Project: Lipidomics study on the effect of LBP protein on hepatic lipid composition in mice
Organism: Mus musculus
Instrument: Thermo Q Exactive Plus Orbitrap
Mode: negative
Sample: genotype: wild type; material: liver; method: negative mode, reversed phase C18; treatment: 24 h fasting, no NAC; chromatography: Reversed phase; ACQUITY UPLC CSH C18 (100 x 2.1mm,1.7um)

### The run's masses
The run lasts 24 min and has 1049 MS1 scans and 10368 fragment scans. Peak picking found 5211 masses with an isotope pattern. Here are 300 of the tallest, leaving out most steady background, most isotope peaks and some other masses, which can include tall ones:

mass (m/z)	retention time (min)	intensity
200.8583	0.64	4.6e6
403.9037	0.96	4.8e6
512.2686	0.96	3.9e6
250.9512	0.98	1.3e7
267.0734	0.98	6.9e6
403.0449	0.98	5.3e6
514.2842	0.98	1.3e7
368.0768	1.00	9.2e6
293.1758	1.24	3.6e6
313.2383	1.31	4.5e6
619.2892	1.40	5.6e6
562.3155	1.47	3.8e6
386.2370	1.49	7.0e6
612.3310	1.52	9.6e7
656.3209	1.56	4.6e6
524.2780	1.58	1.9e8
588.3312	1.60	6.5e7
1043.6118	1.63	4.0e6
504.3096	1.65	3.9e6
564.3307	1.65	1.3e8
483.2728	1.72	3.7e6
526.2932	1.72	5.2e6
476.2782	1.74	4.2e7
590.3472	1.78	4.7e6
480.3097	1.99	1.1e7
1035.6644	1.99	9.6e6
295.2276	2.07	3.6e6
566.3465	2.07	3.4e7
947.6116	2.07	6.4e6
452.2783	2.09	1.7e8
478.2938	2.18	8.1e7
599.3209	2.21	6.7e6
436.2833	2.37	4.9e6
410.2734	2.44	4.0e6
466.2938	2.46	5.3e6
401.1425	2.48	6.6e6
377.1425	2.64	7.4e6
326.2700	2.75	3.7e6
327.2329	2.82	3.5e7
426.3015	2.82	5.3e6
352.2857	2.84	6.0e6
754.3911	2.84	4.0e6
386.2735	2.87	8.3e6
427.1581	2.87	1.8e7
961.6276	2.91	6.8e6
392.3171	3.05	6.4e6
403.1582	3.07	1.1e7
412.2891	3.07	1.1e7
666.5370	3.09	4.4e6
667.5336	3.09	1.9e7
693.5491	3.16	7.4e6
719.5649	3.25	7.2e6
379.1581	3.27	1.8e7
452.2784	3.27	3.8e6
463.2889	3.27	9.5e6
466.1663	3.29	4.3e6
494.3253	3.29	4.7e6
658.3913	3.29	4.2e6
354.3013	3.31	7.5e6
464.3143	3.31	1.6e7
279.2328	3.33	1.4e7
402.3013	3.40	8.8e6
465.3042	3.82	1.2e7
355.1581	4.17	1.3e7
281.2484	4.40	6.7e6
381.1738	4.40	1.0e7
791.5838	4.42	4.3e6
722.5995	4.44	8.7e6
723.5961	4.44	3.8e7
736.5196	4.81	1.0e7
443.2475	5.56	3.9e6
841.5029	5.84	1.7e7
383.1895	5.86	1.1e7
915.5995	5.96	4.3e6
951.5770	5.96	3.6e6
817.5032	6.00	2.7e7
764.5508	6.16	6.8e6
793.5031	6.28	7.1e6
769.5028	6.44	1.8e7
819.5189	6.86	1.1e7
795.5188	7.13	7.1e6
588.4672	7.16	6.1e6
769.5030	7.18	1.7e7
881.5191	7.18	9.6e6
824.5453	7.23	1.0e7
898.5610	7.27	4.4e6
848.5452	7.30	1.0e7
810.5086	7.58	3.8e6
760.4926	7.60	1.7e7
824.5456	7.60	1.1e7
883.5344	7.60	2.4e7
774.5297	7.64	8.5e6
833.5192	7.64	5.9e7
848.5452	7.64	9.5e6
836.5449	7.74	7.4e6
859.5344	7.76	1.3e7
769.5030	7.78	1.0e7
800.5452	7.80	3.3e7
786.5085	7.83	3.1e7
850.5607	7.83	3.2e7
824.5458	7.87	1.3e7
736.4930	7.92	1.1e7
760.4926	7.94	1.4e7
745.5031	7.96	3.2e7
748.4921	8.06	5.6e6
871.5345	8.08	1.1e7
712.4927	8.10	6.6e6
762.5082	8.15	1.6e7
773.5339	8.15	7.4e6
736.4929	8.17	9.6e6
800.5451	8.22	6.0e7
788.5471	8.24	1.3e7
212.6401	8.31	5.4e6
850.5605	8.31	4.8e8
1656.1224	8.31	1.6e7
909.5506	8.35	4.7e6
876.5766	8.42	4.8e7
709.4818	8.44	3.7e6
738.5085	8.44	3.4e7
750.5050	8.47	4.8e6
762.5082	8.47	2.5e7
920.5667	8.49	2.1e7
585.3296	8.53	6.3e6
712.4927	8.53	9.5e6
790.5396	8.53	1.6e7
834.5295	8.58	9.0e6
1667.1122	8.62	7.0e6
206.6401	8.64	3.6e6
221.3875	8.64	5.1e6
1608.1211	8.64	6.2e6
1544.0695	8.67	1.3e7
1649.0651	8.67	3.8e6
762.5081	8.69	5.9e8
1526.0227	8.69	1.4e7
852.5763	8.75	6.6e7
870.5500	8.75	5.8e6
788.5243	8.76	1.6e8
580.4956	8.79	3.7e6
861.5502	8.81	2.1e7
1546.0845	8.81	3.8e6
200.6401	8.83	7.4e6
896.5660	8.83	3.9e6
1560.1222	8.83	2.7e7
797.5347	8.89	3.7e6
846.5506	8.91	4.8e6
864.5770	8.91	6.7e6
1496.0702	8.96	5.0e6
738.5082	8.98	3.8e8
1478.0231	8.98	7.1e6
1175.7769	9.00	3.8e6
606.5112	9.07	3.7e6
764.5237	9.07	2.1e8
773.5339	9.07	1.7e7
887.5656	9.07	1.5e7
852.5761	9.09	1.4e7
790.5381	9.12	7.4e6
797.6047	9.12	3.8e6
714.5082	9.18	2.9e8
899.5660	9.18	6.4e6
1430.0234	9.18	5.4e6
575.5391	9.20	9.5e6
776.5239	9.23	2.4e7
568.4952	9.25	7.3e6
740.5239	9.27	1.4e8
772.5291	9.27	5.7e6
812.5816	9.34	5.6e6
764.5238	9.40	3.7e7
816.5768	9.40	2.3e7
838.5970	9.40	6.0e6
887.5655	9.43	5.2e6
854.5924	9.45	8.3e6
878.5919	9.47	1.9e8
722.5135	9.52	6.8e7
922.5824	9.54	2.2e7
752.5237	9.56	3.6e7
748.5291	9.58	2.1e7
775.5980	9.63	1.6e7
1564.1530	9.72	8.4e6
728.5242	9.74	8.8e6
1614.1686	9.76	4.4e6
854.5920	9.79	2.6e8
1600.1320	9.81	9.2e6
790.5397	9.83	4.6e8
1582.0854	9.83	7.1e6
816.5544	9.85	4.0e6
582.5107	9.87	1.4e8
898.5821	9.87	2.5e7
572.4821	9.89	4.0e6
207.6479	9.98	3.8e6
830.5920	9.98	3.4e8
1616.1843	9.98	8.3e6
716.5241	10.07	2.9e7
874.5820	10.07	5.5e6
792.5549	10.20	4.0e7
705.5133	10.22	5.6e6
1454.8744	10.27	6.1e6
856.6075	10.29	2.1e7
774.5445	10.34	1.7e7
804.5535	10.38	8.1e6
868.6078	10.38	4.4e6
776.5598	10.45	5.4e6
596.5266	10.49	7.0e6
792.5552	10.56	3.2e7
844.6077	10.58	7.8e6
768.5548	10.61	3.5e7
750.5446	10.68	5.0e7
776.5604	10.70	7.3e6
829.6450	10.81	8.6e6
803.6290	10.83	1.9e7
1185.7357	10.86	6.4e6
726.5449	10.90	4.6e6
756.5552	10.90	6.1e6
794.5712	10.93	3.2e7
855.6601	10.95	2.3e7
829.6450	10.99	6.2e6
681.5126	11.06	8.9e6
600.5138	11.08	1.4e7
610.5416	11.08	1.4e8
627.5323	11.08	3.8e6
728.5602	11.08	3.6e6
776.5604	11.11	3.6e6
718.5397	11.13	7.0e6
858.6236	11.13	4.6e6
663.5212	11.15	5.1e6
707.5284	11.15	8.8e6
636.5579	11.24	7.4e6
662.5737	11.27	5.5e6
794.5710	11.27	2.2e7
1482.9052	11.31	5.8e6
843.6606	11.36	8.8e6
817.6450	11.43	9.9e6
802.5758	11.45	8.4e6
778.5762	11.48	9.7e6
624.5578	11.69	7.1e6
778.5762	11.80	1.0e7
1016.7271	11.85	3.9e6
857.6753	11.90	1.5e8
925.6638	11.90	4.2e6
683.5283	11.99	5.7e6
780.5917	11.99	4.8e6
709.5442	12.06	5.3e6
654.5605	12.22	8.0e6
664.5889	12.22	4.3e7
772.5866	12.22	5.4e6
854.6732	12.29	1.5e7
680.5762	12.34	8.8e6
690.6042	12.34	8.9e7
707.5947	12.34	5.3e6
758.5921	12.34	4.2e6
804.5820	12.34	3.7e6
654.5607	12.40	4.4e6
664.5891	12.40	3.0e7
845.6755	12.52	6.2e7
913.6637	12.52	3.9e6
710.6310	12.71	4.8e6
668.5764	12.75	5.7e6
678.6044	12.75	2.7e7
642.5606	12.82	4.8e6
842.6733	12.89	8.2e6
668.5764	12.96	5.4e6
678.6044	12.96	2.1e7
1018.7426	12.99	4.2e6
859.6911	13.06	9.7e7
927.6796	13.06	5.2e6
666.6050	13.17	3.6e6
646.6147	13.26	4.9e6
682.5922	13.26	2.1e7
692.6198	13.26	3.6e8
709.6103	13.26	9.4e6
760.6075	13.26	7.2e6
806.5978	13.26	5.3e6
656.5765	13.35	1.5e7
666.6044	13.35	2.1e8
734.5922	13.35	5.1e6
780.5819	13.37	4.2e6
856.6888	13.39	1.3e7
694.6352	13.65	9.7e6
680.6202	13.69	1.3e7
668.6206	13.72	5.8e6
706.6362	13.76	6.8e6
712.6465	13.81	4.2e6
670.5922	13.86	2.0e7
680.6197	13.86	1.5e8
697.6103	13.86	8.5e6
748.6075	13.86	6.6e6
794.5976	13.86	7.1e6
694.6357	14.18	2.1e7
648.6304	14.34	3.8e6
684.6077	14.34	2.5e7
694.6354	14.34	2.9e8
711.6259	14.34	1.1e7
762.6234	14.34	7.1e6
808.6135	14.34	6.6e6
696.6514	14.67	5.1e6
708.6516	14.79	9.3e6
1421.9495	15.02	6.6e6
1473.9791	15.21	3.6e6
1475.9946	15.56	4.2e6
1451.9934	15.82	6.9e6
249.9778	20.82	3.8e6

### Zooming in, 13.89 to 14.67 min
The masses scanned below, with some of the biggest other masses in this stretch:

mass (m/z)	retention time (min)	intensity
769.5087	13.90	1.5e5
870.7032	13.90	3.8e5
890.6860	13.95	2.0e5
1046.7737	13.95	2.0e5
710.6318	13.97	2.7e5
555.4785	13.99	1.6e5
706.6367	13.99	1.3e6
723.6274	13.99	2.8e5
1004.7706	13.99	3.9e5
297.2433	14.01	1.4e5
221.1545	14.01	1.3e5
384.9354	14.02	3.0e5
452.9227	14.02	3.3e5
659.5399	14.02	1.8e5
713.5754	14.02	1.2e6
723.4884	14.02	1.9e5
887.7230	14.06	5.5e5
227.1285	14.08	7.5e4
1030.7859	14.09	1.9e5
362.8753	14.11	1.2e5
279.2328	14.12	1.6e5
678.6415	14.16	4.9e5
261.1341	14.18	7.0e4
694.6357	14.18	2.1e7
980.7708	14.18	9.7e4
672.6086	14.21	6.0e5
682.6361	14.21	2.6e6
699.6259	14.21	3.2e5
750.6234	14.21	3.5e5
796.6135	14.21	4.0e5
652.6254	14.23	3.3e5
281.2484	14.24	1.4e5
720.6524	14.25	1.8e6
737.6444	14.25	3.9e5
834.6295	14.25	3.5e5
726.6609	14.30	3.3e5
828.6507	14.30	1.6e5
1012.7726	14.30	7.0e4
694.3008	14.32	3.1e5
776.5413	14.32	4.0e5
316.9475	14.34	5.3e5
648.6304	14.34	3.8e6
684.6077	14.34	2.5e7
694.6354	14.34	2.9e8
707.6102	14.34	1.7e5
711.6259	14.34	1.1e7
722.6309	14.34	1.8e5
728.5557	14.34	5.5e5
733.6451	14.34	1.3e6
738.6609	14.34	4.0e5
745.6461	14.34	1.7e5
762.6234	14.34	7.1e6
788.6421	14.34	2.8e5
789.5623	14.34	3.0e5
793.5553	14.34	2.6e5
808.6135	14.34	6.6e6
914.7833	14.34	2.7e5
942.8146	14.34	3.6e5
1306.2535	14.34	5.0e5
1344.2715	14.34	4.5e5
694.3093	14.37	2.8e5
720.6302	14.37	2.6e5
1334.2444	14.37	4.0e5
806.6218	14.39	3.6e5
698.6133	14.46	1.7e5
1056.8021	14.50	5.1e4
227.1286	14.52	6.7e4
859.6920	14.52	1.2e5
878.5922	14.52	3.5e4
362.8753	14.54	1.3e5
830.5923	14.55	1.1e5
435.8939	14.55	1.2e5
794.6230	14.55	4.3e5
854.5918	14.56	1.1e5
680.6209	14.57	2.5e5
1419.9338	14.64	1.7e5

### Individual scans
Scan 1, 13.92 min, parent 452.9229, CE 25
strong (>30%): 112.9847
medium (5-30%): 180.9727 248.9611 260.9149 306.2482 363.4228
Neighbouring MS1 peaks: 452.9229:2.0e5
Reads as inorganic or metal-containing ion. (p = 0.80)

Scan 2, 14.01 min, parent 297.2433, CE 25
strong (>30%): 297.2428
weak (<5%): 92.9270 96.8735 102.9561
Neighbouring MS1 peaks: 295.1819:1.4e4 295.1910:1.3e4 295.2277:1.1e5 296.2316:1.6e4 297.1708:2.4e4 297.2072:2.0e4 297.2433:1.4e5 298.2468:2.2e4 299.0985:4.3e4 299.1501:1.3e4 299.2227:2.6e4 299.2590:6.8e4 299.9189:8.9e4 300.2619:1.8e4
Best ion formula, uncertain: C18H33O3-. A better scan would help confirm this.

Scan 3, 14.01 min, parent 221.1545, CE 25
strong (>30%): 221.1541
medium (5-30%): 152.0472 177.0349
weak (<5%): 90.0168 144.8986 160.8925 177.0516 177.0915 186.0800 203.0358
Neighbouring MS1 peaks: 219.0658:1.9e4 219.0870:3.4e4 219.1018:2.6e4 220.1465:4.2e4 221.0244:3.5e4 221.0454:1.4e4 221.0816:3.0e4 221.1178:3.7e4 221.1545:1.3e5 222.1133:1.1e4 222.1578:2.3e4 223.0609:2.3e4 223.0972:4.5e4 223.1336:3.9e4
The ion is C14H21O2-. May be an in-source fragment.

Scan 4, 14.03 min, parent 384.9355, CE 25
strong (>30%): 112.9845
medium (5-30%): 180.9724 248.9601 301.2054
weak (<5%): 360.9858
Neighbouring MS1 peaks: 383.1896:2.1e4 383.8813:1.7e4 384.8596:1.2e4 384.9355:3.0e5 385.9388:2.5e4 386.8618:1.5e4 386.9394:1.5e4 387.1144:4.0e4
Probably not a sample metabolite as such: salt cluster ion, C6O6F9Na2-. (p = 0.96)

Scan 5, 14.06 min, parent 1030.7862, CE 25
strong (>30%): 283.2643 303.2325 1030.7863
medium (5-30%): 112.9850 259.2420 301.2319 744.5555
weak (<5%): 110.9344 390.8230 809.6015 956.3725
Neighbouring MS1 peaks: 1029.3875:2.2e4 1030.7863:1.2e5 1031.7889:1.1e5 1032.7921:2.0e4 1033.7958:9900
Likely formula C61H110NO9P ([M-H]-, ion C61H109NO9P-). (p = 0.96). Class: Glycerophospholipids.
Annotated peaks:
1030.7863 = C61H109NO9P- (precursor)
744.5555 = C41H79NO8P-
303.2325 = C20H31O2-
283.2643 = C18H35O2-
259.2420 = C19H31-

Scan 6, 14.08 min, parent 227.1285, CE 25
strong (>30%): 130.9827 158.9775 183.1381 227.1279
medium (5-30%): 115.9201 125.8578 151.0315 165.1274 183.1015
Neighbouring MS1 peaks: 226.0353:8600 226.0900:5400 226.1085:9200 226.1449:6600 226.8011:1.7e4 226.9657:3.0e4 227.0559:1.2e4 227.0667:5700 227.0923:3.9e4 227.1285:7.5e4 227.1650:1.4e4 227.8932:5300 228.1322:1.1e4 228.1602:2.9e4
Best ion formula, uncertain: C12H19O4-. This spectrum alone may not be enough to confirm it. The spectrum may be mixed.

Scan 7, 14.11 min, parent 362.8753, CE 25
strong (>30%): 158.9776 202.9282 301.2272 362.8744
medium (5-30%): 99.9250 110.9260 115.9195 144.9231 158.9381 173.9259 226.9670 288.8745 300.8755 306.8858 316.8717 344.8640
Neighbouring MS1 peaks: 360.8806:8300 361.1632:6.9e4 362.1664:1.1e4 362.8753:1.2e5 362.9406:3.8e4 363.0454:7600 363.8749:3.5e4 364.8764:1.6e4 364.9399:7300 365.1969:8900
Reads as inorganic or metal-containing ion. (p = 0.80)

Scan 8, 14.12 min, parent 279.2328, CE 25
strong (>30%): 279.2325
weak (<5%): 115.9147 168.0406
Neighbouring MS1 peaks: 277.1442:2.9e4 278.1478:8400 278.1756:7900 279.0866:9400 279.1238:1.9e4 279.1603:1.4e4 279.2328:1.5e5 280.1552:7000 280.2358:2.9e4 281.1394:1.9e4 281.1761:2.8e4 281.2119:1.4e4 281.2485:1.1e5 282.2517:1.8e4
The ion is C18H31O2-. May be an in-source fragment.

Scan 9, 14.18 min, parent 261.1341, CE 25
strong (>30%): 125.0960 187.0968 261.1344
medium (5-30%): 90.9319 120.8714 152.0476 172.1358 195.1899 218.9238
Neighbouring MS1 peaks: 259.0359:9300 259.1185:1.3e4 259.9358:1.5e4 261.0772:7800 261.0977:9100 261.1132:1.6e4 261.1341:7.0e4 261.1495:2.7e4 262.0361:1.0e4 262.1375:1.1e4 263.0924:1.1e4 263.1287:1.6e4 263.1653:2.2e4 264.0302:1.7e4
Best ion formula, uncertain: C12H21O6-. (p = 0.85).
Annotated peaks:
261.1344 = C12H21O6- (precursor)
187.0968 = C9H15O4- loss of C3H6O2

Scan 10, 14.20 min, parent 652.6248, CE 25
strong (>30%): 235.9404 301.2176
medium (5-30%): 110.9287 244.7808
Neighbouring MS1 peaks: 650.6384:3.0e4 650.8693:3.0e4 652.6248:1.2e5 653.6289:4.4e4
Best ion formula, uncertain: C41H82NO4-.

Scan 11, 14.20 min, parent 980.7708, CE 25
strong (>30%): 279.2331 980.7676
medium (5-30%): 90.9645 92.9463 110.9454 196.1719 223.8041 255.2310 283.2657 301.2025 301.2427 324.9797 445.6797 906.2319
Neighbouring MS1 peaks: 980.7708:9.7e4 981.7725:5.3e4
Likely formula C57H108NO9P ([M-H]-, ion C57H107NO9P-). (p = 0.77). Class: Glycerophospholipids. A better scan would help confirm this.
Ranked candidates for C57H108NO9P [M-H]-:
CCCCCC=CCC=CCCCCCCCC(=O)OCC(COP(=O)(O)OCCNC(=O)CCCCCCCCCCCCCCC)OC(=O)CCCCCCCCCCCCCCCCC 11%
something else 89%
Annotated peaks:
980.7676 = C57H107NO9P- (precursor)
301.2025 = C16H29O5-
279.2331 = C18H31O2-

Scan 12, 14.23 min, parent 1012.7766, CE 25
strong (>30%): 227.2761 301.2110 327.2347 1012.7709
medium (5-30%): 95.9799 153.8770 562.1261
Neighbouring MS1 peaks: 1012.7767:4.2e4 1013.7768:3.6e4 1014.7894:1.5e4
Best ion formula, uncertain: C61H107NO8P-. A better scan would help confirm this.

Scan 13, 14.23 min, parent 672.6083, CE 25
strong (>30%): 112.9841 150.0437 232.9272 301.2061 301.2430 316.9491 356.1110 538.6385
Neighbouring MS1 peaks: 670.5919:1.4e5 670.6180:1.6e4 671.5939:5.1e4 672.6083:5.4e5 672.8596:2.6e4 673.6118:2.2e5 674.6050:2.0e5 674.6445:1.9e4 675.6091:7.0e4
Best ion formula, uncertain: C41H83ClNO3-. Another ion of the same compound would help confirm this.

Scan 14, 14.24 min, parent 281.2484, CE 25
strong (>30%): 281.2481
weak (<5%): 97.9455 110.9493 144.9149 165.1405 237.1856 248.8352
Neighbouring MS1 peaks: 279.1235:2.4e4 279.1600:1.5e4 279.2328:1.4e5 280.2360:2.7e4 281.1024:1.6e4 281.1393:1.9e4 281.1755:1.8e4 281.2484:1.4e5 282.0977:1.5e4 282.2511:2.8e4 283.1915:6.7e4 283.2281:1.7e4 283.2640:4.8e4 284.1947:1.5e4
Best ion formula, uncertain: C18H33O2-. May be an in-source fragment.

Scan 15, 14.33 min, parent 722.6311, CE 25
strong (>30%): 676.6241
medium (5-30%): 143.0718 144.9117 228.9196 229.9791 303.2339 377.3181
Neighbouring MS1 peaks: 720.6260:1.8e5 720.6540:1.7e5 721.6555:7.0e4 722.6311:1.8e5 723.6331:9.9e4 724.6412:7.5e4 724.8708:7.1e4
Best ion formula, uncertain: C44H84NO6-. (p = 0.85).
Annotated peaks:
676.6241 = C43H82NO4- loss of CH2O2
143.0718 = C7H11O3-

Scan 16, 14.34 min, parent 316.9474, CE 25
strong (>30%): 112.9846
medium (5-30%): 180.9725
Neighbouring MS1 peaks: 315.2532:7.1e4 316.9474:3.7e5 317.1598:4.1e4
Probably not a sample metabolite as such: salt cluster ion, C5HO6F6Na2-. (p = 0.95)

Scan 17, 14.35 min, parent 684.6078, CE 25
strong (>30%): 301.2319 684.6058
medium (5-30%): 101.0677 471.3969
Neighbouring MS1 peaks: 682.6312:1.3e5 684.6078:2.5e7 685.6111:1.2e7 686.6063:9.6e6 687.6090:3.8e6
Best ion formula, uncertain: C42H83ClNO3-. Another ion of the same compound would help confirm this.

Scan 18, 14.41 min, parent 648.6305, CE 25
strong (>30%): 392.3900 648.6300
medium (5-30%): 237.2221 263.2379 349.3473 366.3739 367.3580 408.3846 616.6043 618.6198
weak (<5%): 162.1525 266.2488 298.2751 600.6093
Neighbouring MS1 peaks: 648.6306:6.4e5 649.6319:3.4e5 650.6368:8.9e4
Appears at about the same time as scan 17, and the two masses fit one molecule, C42H83NO3, as [M+Cl]- there and [M-H]- here. C42H83NO3, seen as [M-H]-: Cer 42:1;O2.
Annotated peaks:
648.6300 = C42H82NO3- (precursor)
408.3846 = C26H50NO2-
392.3900 = C26H50NO-
367.3580 = C24H47O2-
366.3739 = C24H48NO-
349.3473 = C24H45O-
298.2751 = C18H36NO2-
266.2488 = C17H32NO-
263.2379 = C18H31O-
237.2221 = C16H29O-

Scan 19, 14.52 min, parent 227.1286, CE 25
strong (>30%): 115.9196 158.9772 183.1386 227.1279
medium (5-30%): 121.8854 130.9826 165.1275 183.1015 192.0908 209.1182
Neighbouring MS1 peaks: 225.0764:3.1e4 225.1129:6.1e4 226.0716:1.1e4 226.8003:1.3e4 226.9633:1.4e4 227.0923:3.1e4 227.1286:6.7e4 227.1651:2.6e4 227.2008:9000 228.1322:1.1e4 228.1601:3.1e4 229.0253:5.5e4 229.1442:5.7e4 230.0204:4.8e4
The ion is C12H19O4-. The spectrum may be mixed.

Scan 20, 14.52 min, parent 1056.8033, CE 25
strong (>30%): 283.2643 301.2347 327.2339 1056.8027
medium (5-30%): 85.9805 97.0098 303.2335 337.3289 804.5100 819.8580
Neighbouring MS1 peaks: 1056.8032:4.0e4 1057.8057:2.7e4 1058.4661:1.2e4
Likely formula C63H112NO9P ([M-H]-, ion C63H111NO9P-). A better scan would help confirm this. (p = 0.75).
Ranked candidates for C63H112NO9P [M-H]-:
CCC=CCC=CCC=CCC=CCC=CCC=CCCC(=O)OC(COC(=O)CCCCCCCCCCCCCCCCC)COP(=O)(O)OCCNC(=O)CCCCCCCCCCCCCCCCC 18%
CCC=CCC=CCC=CCC=CCC=CCC=CCCC(=O)OCC(COP(=O)(O)OCCNC(=O)CCCCCCCCCCCCCCCCC)OC(=O)CCCCCCCCCCCCCCCCC 8%
CCC=CCC=CCC=CCC=CCC=CCC=CCCC(=O)OCC(COP(=O)(O)OCCNC(=O)CCCCCCC)OC(=O)CCCCCCCCCCCCCCCCCCCCCCCCCCC 4%
CCC=CCC=CCC=CCC=CCC=CCC=CCCC(=O)OC(COC(=O)CCCCCCCCCCCCCCCCCCCCC)COP(=O)(O)OCCNC(=O)CCCCCCCCCCCCC 3%
CCC=CCC=CCC=CCC=CCC=CCC=CCCC(=O)OC(COC(=O)CCCCCCCCCCCCCCCCCCC)COP(=O)(O)OCCNC(=O)CCCCCCCCCCCCCCC 3%
something else 64%
Annotated peaks:
1056.8027 = C63H111NO9P- (precursor)
303.2335 = C20H31O2-
283.2643 = C18H35O2-

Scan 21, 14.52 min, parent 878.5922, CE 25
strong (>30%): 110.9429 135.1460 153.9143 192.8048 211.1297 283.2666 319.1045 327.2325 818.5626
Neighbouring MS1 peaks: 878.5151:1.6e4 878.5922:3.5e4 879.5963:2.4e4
A weak lead: PC 40:6, C48H84NO8P, [M+HCOO]-.

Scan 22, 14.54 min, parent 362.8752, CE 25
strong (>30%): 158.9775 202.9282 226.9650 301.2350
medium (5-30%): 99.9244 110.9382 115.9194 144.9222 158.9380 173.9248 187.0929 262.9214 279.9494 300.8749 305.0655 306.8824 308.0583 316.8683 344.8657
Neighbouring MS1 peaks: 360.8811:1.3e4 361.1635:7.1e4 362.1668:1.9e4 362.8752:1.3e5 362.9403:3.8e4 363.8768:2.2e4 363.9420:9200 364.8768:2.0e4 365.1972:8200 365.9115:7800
Reads as inorganic or metal-containing ion. (p = 0.80)

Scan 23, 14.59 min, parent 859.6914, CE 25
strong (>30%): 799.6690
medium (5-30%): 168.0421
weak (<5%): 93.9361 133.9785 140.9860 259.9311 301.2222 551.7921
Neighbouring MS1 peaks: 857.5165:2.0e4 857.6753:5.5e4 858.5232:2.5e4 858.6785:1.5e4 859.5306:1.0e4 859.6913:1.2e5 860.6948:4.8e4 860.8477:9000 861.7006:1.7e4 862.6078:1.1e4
[M+HCOO]- of SM 42:1;O2, C47H95N2O6P (rule-based lipid annotation).
Annotated peaks:
799.6690 = C46H92N2O6P- loss of C2H4O2
168.0421 = C4H11NO4P-

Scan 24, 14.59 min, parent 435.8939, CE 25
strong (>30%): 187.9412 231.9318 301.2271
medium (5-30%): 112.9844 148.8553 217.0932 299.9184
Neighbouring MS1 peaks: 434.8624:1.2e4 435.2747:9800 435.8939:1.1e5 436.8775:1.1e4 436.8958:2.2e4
Reads as inorganic or metal-containing ion. (p = 0.80)

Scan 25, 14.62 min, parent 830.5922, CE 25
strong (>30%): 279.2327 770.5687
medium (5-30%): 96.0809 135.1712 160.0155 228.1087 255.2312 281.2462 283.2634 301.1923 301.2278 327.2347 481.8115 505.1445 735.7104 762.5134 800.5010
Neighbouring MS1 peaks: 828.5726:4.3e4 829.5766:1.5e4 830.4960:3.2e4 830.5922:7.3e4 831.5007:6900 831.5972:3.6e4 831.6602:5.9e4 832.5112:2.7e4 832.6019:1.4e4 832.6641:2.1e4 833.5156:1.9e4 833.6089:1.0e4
The fragments point to phosphatidylcholine: PC 18:0_18:2, C44H84NO8P, [M+HCOO]-. Double-bond positions are not determined.
Annotated peaks:
770.5687 = C43H81NO8P- loss of C2H4O2
283.2634 = C18H35O2-
279.2327 = C18H31O2-
228.1087 = C7H18NO7-
96.0809 = C6H10N-

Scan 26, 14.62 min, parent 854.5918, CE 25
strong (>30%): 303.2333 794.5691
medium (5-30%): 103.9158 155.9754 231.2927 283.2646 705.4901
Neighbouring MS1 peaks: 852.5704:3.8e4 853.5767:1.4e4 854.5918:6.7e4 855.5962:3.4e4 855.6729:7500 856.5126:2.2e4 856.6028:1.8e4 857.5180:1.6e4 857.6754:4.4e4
phosphatidylcholine; PC 18:0_20:4; C46H84NO8P; [M+HCOO]-.
Annotated peaks:
794.5691 = C45H81NO8P- loss of C2H4O2
705.4901 = C44H68NO4P-•
303.2333 = C20H31O2-
283.2646 = C18H35O2-

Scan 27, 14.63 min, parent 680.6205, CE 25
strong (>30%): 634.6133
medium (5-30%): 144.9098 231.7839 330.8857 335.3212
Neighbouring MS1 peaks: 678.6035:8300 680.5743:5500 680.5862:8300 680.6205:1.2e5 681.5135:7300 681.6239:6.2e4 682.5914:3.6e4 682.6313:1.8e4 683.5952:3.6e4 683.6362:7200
The ion is C42H82NO5-. (p = 0.98).
Annotated peaks:
634.6133 = C41H80NO3- loss of CH2O2

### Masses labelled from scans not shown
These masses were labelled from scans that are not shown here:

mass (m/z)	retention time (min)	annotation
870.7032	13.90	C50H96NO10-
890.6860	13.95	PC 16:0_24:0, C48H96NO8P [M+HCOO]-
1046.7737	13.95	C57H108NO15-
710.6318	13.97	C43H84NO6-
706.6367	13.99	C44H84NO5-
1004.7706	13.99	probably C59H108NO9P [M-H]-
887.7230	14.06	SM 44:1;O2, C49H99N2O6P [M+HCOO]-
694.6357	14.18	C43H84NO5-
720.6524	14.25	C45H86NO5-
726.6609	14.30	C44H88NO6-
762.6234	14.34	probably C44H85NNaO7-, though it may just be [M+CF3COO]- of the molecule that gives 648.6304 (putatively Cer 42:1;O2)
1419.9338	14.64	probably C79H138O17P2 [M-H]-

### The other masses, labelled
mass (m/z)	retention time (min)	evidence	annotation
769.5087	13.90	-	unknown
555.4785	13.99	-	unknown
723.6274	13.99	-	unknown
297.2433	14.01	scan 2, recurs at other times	tentatively C18H33O3- (perhaps background, or a peak's tail)
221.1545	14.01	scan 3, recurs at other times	probably C14H21O2- (perhaps background, or a peak's tail)
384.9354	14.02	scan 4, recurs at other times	probably a salt cluster ion (perhaps background, or a peak's tail)
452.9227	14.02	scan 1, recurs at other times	probably an inorganic or metal-containing ion (perhaps background, or a peak's tail)
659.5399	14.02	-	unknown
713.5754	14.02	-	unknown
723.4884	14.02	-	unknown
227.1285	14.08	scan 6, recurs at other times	tentatively C12H19O4- (the spectrum may be mixed) (perhaps background, or a peak's tail)
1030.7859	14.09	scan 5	probably C61H110NO9P [M-H]-
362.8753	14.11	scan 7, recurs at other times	probably an inorganic or metal-containing ion (perhaps background, or a peak's tail)
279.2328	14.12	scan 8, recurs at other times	probably C18H31O2- (perhaps background, or a peak's tail)
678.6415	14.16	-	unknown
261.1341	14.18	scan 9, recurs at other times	tentatively C12H21O6- (perhaps background, or a peak's tail)
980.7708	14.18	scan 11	probably C57H108NO9P [M-H]-
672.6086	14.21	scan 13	tentatively C41H83ClNO3-, which with 682.6361, 699.6259 and 750.6234 fits [M+Cl]- of C41H83NO3
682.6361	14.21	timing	probably [M+HCOO]- of the molecule that gives 672.6086 (tentatively C41H83NO3)
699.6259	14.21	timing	probably [M+NO3]- of the molecule that gives 672.6086 (tentatively C41H83NO3)
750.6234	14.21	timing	probably [M+CF3COO]- of the molecule that gives 672.6086 (tentatively C41H83NO3)
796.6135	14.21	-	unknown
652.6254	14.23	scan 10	tentatively C41H82NO4-
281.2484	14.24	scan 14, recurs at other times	tentatively C18H33O2- (perhaps background, or a peak's tail)
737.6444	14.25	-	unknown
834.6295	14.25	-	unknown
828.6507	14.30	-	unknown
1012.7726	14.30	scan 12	tentatively C61H107NO8P-
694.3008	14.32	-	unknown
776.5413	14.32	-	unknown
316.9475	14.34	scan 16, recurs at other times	probably a salt cluster ion (perhaps background, or a peak's tail)
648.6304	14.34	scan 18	putatively Cer 42:1;O2, C42H83NO3 [M-H]-
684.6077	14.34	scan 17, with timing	probably [M+Cl]- of the molecule that gives 648.6304 (putatively Cer 42:1;O2)
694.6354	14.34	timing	probably [M+HCOO]- of the molecule that gives 648.6304 (putatively Cer 42:1;O2)
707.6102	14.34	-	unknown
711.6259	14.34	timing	probably [M+NO3]- of the molecule that gives 648.6304 (putatively Cer 42:1;O2)
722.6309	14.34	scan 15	tentatively C44H84NO6-
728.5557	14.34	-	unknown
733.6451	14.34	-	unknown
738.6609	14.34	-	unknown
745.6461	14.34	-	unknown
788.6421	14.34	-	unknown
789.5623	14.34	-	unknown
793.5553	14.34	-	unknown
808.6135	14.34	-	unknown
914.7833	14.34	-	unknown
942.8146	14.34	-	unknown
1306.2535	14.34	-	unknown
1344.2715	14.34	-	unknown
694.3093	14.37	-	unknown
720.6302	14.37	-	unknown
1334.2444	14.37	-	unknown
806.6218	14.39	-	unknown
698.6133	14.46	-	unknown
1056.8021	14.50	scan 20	probably C63H112NO9P [M-H]-
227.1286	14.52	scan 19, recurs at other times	probably C12H19O4- (the spectrum may be mixed) (perhaps background, or a peak's tail)
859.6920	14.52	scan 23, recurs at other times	SM 42:1;O2, C47H95N2O6P [M+HCOO]- (perhaps background, or a peak's tail)
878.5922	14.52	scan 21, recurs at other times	tentatively PC 40:6, C48H84NO8P [M+HCOO]- (perhaps background, or a peak's tail)
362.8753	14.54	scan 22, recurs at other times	probably an inorganic or metal-containing ion (perhaps background, or a peak's tail)
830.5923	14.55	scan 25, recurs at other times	PC 18:0_18:2, C44H84NO8P [M+HCOO]- (perhaps background, or a peak's tail)
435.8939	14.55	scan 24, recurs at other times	probably an inorganic or metal-containing ion (perhaps background, or a peak's tail)
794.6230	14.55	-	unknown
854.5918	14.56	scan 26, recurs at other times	PC 18:0_20:4, C46H84NO8P [M+HCOO]- (perhaps background, or a peak's tail)
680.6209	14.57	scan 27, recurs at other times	C42H82NO5- (perhaps background, or a peak's tail)

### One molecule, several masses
- At 14.21 min, 4 masses probably come from one molecule, C41H83NO3: 672.6086 [M+Cl]-, 682.6361 [M+HCOO]-, 699.6259 [M+NO3]- and 750.6234 [M+CF3COO]-.
- At 14.34 min, 4 masses probably come from one molecule, putatively Cer 42:1;O2 (C42H83NO3): 648.6304 [M-H]-, 694.6354 [M+HCOO]-, 684.6077 [M+Cl]- and 711.6259 [M+NO3]-.